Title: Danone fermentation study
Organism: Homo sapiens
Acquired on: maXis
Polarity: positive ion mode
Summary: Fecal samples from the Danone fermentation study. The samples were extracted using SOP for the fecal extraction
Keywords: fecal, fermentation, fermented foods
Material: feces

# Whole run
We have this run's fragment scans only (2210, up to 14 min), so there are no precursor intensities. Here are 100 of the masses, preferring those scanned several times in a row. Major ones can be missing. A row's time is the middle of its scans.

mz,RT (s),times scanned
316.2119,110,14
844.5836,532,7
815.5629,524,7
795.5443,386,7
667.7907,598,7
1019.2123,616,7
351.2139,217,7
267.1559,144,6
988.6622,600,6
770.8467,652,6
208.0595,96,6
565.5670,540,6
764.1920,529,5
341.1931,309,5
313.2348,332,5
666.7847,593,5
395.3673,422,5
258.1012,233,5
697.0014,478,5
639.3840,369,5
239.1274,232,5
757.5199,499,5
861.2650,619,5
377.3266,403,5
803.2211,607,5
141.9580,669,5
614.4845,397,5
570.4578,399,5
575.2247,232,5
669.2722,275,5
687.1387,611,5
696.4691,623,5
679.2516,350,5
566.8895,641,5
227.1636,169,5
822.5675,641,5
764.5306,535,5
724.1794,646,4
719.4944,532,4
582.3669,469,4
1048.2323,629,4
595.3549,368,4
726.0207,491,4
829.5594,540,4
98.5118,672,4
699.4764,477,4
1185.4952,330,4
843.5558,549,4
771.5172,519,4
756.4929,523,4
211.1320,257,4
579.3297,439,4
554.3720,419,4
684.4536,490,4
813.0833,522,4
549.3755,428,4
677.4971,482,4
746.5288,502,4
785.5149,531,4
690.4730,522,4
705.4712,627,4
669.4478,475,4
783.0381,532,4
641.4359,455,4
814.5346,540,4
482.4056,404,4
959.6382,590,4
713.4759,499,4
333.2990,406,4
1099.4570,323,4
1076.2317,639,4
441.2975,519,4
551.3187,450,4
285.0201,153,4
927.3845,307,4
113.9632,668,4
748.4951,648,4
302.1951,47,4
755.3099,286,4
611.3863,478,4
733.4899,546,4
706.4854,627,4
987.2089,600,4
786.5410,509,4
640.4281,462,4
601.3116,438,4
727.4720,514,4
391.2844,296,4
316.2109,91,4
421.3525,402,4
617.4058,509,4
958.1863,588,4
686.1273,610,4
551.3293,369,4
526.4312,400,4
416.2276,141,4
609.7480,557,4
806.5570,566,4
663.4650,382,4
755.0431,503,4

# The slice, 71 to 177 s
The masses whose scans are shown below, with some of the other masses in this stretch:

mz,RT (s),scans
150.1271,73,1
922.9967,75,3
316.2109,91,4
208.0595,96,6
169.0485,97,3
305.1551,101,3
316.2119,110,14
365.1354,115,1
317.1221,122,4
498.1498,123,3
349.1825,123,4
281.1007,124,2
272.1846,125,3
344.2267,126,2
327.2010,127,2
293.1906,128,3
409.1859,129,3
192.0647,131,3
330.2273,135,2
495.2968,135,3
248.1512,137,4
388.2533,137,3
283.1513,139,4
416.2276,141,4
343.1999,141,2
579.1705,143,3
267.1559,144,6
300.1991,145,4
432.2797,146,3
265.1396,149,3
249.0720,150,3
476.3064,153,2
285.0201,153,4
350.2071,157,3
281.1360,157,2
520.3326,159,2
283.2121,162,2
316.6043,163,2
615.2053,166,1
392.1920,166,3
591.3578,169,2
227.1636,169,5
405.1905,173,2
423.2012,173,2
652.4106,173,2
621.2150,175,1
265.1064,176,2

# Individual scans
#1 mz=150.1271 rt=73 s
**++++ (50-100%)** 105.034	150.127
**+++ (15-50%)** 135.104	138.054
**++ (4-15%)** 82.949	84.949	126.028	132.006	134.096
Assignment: Ion formula probably C10H16N+.

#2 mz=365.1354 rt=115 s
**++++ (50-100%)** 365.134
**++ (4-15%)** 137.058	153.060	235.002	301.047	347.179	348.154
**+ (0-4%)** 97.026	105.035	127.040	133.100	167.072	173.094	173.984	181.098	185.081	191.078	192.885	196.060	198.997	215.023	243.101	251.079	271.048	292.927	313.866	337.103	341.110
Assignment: Ion formula probably C20H22NaO5+.

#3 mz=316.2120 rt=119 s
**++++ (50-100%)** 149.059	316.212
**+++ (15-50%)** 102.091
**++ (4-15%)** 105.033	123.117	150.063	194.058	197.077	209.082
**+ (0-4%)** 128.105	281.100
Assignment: C16H30NO5+; most likely C16H29NO5 as [M+H]+. No structure assigned. A better scan would help confirm this. Confidence 0.81.
Peak assignments: m/z 102.091 C5H12NO+; m/z 105.033 C7H5O+; m/z 123.117 C9H15+; m/z 149.059 C9H9O2+; m/z 316.212 C16H30NO5+ (precursor)
Structure candidates for C16H29NO5 [M+H]+, most likely first: 17% COC(=O)CCC(=O)OCCN1C(C)(C)CC(O)CC1(C)C; 4% COC(=O)CCC(=O)OC1CC(C)(C)N(CCO)C(C)(C)C1 (in silico); 79% not listed

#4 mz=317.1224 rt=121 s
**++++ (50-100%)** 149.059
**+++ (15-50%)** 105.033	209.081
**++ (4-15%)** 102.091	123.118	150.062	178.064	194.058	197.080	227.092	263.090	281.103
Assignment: C14H21O8+; most likely C14H20O8 as [M+H]+. No structure assigned. Confidence 0.81.
Peak assignments: m/z 105.033 C7H5O+; m/z 123.118 C9H15+; m/z 149.059 C9H9O2+; m/z 197.080 C10H13O4+; m/z 209.081 C11H13O4+; m/z 227.092 C11H15O5+; m/z 263.090 C14H15O5+; m/z 281.103 C14H17O6+

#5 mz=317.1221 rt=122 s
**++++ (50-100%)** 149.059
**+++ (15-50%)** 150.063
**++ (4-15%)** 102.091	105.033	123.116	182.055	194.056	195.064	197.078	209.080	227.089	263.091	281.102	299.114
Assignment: C14H21O8+; most likely C14H20O8 as [M+H]+. No structure assigned. Confidence 0.81.
Peak assignments: m/z 105.033 C7H5O+; m/z 149.059 C9H9O2+; m/z 195.064 C10H11O4+; m/z 209.080 C11H13O4+; m/z 263.091 C14H15O5+; m/z 281.102 C14H17O6+

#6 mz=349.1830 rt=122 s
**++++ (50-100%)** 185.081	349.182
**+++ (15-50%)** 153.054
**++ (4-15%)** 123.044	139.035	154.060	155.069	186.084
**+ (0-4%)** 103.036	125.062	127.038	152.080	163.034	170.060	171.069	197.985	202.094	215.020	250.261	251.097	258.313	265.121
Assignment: Tentatively heptaethylene glycol, OCCOCCOCCOCCOCCOCCOCCO (C14H30O8, [M+Na]+). This ion alone may not settle the call. Confidence 0.53.
Peak assignments: m/z 123.044 C7H7O2+; m/z 127.038 C6H7O3+; m/z 153.054 C8H9O3+; m/z 185.081 C9H13O4+; m/z 349.182 C14H30NaO8+ (precursor)

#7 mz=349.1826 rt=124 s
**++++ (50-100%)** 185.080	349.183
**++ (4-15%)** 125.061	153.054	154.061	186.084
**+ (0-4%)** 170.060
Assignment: Tentatively heptaethylene glycol, OCCOCCOCCOCCOCCOCCOCCO (C14H30O8, [M+Na]+). This ion alone may not settle the call. Confidence 0.51.
Peak assignments: m/z 153.054 C8H9O3+; m/z 185.080 C9H13O4+; m/z 349.183 C14H30NaO8+ (precursor)

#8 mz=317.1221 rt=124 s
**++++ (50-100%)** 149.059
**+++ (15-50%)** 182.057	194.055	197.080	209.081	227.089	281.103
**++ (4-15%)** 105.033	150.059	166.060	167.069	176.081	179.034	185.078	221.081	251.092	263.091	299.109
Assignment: C14H21O8+; most likely C14H20O8 as [M+H]+. No structure assigned. Confidence 0.89.
Peak assignments: m/z 105.033 C7H5O+; m/z 149.059 C9H9O2+; m/z 167.069 C9H11O3+; m/z 182.057 C9H10O4+•; m/z 197.080 C10H13O4+; m/z 209.081 C11H13O4+; m/z 221.081 C12H13O4+; m/z 251.092 C13H15O5+; m/z 263.091 C14H15O5+; m/z 281.103 C14H17O6+

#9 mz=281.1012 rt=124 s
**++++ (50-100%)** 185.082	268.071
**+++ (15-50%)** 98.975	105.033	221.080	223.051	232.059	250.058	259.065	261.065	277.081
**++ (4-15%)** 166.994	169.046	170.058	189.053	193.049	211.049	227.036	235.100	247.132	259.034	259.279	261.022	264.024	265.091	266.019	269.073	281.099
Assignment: Ion formula probably C14H17O6+. A better scan would help confirm this. Some main peaks are unassigned, so the spectrum may be mixed.

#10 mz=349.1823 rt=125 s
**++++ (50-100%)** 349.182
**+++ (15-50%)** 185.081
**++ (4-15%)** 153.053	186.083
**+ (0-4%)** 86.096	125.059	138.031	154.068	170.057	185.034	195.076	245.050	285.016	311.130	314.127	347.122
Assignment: Tentatively heptaethylene glycol, OCCOCCOCCOCCOCCOCCOCCO or a related isomer (C14H30O8, [M+Na]+). This ion alone may not settle the call. Confidence 0.65.
Peak assignments: m/z 125.059 C7H9O2+; m/z 185.081 C9H13O4+; m/z 349.182 C14H30NaO8+ (precursor)

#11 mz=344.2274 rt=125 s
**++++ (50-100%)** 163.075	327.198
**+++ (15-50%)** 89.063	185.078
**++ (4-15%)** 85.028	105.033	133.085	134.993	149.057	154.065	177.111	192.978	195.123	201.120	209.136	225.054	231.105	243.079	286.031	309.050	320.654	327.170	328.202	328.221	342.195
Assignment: Comes out with scan 6, and the two masses fit one molecule, C14H30O8, as [M+Na]+ there and [M+NH4]+ here. So this ion is probably C14H34NO8+.

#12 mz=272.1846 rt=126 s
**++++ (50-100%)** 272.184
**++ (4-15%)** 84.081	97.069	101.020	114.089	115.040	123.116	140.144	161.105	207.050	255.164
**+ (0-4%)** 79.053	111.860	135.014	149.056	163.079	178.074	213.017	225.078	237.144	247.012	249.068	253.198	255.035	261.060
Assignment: Ion formula probably C14H26NO4+. A better scan would help confirm this.

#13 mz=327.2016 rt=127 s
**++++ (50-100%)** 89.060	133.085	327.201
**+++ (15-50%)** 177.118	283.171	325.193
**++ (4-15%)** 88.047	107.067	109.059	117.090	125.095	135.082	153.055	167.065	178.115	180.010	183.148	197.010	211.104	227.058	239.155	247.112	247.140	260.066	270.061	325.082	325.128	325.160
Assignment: Appears at about the same time as scan 6, and the two masses fit one molecule, C14H30O8, as [M+Na]+ there and [M+H]+ here. Tentatively heptaethylene glycol, OCCOCCOCCOCCOCCOCCOCCO (C14H30O8, [M+H]+).

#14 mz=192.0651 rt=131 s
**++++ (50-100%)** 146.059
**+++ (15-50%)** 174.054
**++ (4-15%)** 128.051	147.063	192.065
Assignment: Tentatively (2-oxo-2,3-dihydro-1H-indol-3-yl)acetic acid, O=C(O)CC1C(O)=Nc2ccccc21 (C10H9NO3, [M+H]+). A better scan would help confirm this. Confidence 0.57.
Peak assignments: m/z 146.059 C9H8NO+; m/z 174.054 C10H8NO2+; m/z 192.065 C10H10NO3+ (precursor)
Structure candidates for C10H9NO3 [M+H]+, most likely first: 57% (2-oxo-2,3-dihydro-1H-indol-3-yl)acetic acid, O=C(O)CC1C(O)=Nc2ccccc21; 4% 5-hydroxyindole-3-acetic acid, O=C(O)Cc1c[nH]c2ccc(O)cc12; 39% not listed

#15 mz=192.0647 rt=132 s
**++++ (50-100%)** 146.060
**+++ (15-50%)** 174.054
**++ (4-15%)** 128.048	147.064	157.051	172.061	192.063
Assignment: Tentatively (2-oxo-2,3-dihydro-1H-indol-3-yl)acetic acid, O=C(O)CC1C(O)=Nc2ccccc21 (C10H9NO3, [M+H]+). A better scan would help confirm this. Confidence 0.56.
Peak assignments: m/z 146.060 C9H8NO+; m/z 192.063 C10H10NO3+ (precursor)
Structure candidates for C10H9NO3 [M+H]+, most likely first: 56% (2-oxo-2,3-dihydro-1H-indol-3-yl)acetic acid, O=C(O)CC1C(O)=Nc2ccccc21; 4% 5-hydroxyindole-3-acetic acid, O=C(O)Cc1c[nH]c2ccc(O)cc12; 40% not listed

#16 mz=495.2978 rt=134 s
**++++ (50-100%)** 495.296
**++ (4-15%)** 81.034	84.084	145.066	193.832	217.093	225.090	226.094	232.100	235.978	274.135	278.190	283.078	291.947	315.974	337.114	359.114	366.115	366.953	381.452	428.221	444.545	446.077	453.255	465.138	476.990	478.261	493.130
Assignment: Ion formula probably C28H39N4O4+. A better scan would help confirm this.

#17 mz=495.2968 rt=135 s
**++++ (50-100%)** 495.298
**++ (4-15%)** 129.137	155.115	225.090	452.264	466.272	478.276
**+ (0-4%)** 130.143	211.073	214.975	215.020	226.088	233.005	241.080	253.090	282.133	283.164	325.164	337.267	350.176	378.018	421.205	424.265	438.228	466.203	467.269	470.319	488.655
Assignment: The ion is C28H39N4O4+. A better scan would help confirm this.

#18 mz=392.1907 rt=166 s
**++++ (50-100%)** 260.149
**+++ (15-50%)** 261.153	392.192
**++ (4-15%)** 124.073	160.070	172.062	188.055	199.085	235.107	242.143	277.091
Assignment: C18H26N5O5+; most likely C18H25N5O5 as [M+H]+. No structure assigned. Confidence 0.90. Class: Purine nucleosides. A better scan would help confirm this.
Peak assignments: m/z 172.062 C8H6N5+; m/z 235.107 C12H15N2O3+; m/z 277.091 C12H13N4O4+; m/z 392.192 C18H26N5O5+ (precursor)
Structure candidates for C18H25N5O5 [M+H]+, most likely first: 16% CCCCCC(O)c1cnc2c3ncn(C4OC(CO)C(O)C4O)c3ncn12 (in silico); 9% CCCCCC(O)C#Cc1nc(N)c2ncn(C3OC(CO)C(O)C3O)c2n1; 75% not listed

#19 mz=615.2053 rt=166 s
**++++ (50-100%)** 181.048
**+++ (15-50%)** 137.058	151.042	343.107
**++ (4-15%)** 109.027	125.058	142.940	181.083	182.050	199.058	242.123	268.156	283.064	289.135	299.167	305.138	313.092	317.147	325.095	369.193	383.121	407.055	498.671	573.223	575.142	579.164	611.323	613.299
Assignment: Ion formula probably C31H35O13+. A better scan would help confirm this. Confidence 0.79.
Peak assignments: m/z 109.027 C6H5O2+; m/z 181.048 C9H9O4+; m/z 305.138 C17H21O5+; m/z 313.092 C14H17O8+

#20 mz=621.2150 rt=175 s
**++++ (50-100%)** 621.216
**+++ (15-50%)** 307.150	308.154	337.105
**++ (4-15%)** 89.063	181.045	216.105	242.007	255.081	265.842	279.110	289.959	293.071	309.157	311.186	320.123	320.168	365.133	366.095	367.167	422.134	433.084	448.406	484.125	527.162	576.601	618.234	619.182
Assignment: Ion formula probably C28H38NaO14+. A better scan would help confirm this.

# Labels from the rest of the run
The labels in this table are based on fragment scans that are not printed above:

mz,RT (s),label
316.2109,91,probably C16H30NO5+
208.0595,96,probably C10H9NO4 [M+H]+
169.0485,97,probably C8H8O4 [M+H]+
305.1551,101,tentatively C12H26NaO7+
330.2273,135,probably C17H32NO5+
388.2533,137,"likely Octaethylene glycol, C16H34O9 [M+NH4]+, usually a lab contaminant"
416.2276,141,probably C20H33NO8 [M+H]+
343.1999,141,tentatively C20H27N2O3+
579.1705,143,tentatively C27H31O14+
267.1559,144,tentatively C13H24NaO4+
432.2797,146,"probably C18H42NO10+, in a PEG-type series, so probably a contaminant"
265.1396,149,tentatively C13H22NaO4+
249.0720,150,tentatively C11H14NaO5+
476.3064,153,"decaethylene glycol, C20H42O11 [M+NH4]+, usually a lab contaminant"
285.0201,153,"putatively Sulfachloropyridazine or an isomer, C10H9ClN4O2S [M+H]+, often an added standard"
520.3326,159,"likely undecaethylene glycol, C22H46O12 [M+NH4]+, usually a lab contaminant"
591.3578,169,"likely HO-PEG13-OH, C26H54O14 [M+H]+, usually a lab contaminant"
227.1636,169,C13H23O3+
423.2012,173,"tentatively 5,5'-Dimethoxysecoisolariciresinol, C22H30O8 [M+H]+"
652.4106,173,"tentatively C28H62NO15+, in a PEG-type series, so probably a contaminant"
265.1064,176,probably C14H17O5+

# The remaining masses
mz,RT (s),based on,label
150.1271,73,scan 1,tentatively C10H16N+
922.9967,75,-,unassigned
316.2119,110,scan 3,probably C16H29NO5 [M+H]+
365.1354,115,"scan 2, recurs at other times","tentatively C20H22NaO5+ (perhaps background, or a peak's tail)"
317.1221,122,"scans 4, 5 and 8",probably C14H20O8 [M+H]+
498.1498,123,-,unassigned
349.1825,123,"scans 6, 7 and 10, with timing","probably [M+Na]+ of the molecule that gives 327.2010 (tentatively heptaethylene glycol), usually a lab contaminant"
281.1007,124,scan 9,tentatively C14H17O6+ (the spectrum may be mixed)
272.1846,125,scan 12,tentatively C14H26NO4+
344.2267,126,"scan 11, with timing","probably [M+NH4]+ of the molecule that gives 327.2010 (tentatively heptaethylene glycol), usually a lab contaminant"
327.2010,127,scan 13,"tentatively heptaethylene glycol, C14H30O8 [M+H]+, usually a lab contaminant"
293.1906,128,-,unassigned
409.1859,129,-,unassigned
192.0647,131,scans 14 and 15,"tentatively (2-oxo-2,3-dihydro-1H-indol-3-yl)acetic acid, C10H9NO3 [M+H]+"
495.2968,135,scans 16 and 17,tentatively C28H39N4O4+
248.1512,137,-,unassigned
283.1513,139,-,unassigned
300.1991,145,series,"probably a PEG-type polymer or detergent, one of a series with steps of C2H4O"
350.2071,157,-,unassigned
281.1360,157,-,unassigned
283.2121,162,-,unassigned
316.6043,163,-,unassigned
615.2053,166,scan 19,tentatively C31H35O13+
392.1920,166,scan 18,probably C18H25N5O5 [M+H]+
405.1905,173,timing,"probably [M+H-H2O]+ of the molecule that gives 423.2012 (tentatively 5,5'-Dimethoxysecoisolariciresinol)"
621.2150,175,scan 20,tentatively C28H38NaO14+

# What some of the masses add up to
- At 127 s, 3 masses probably come from one molecule, tentatively heptaethylene glycol (C14H30O8), usually a lab contaminant: 327.2010 [M+H]+, 349.1825 [M+Na]+ and 344.2267 [M+NH4]+.
- At 173 s, 2 masses probably come from one molecule, tentatively 5,5'-Dimethoxysecoisolariciresinol (C22H30O8): 423.2012 [M+H]+ and 405.1905 [M+H-H2O]+.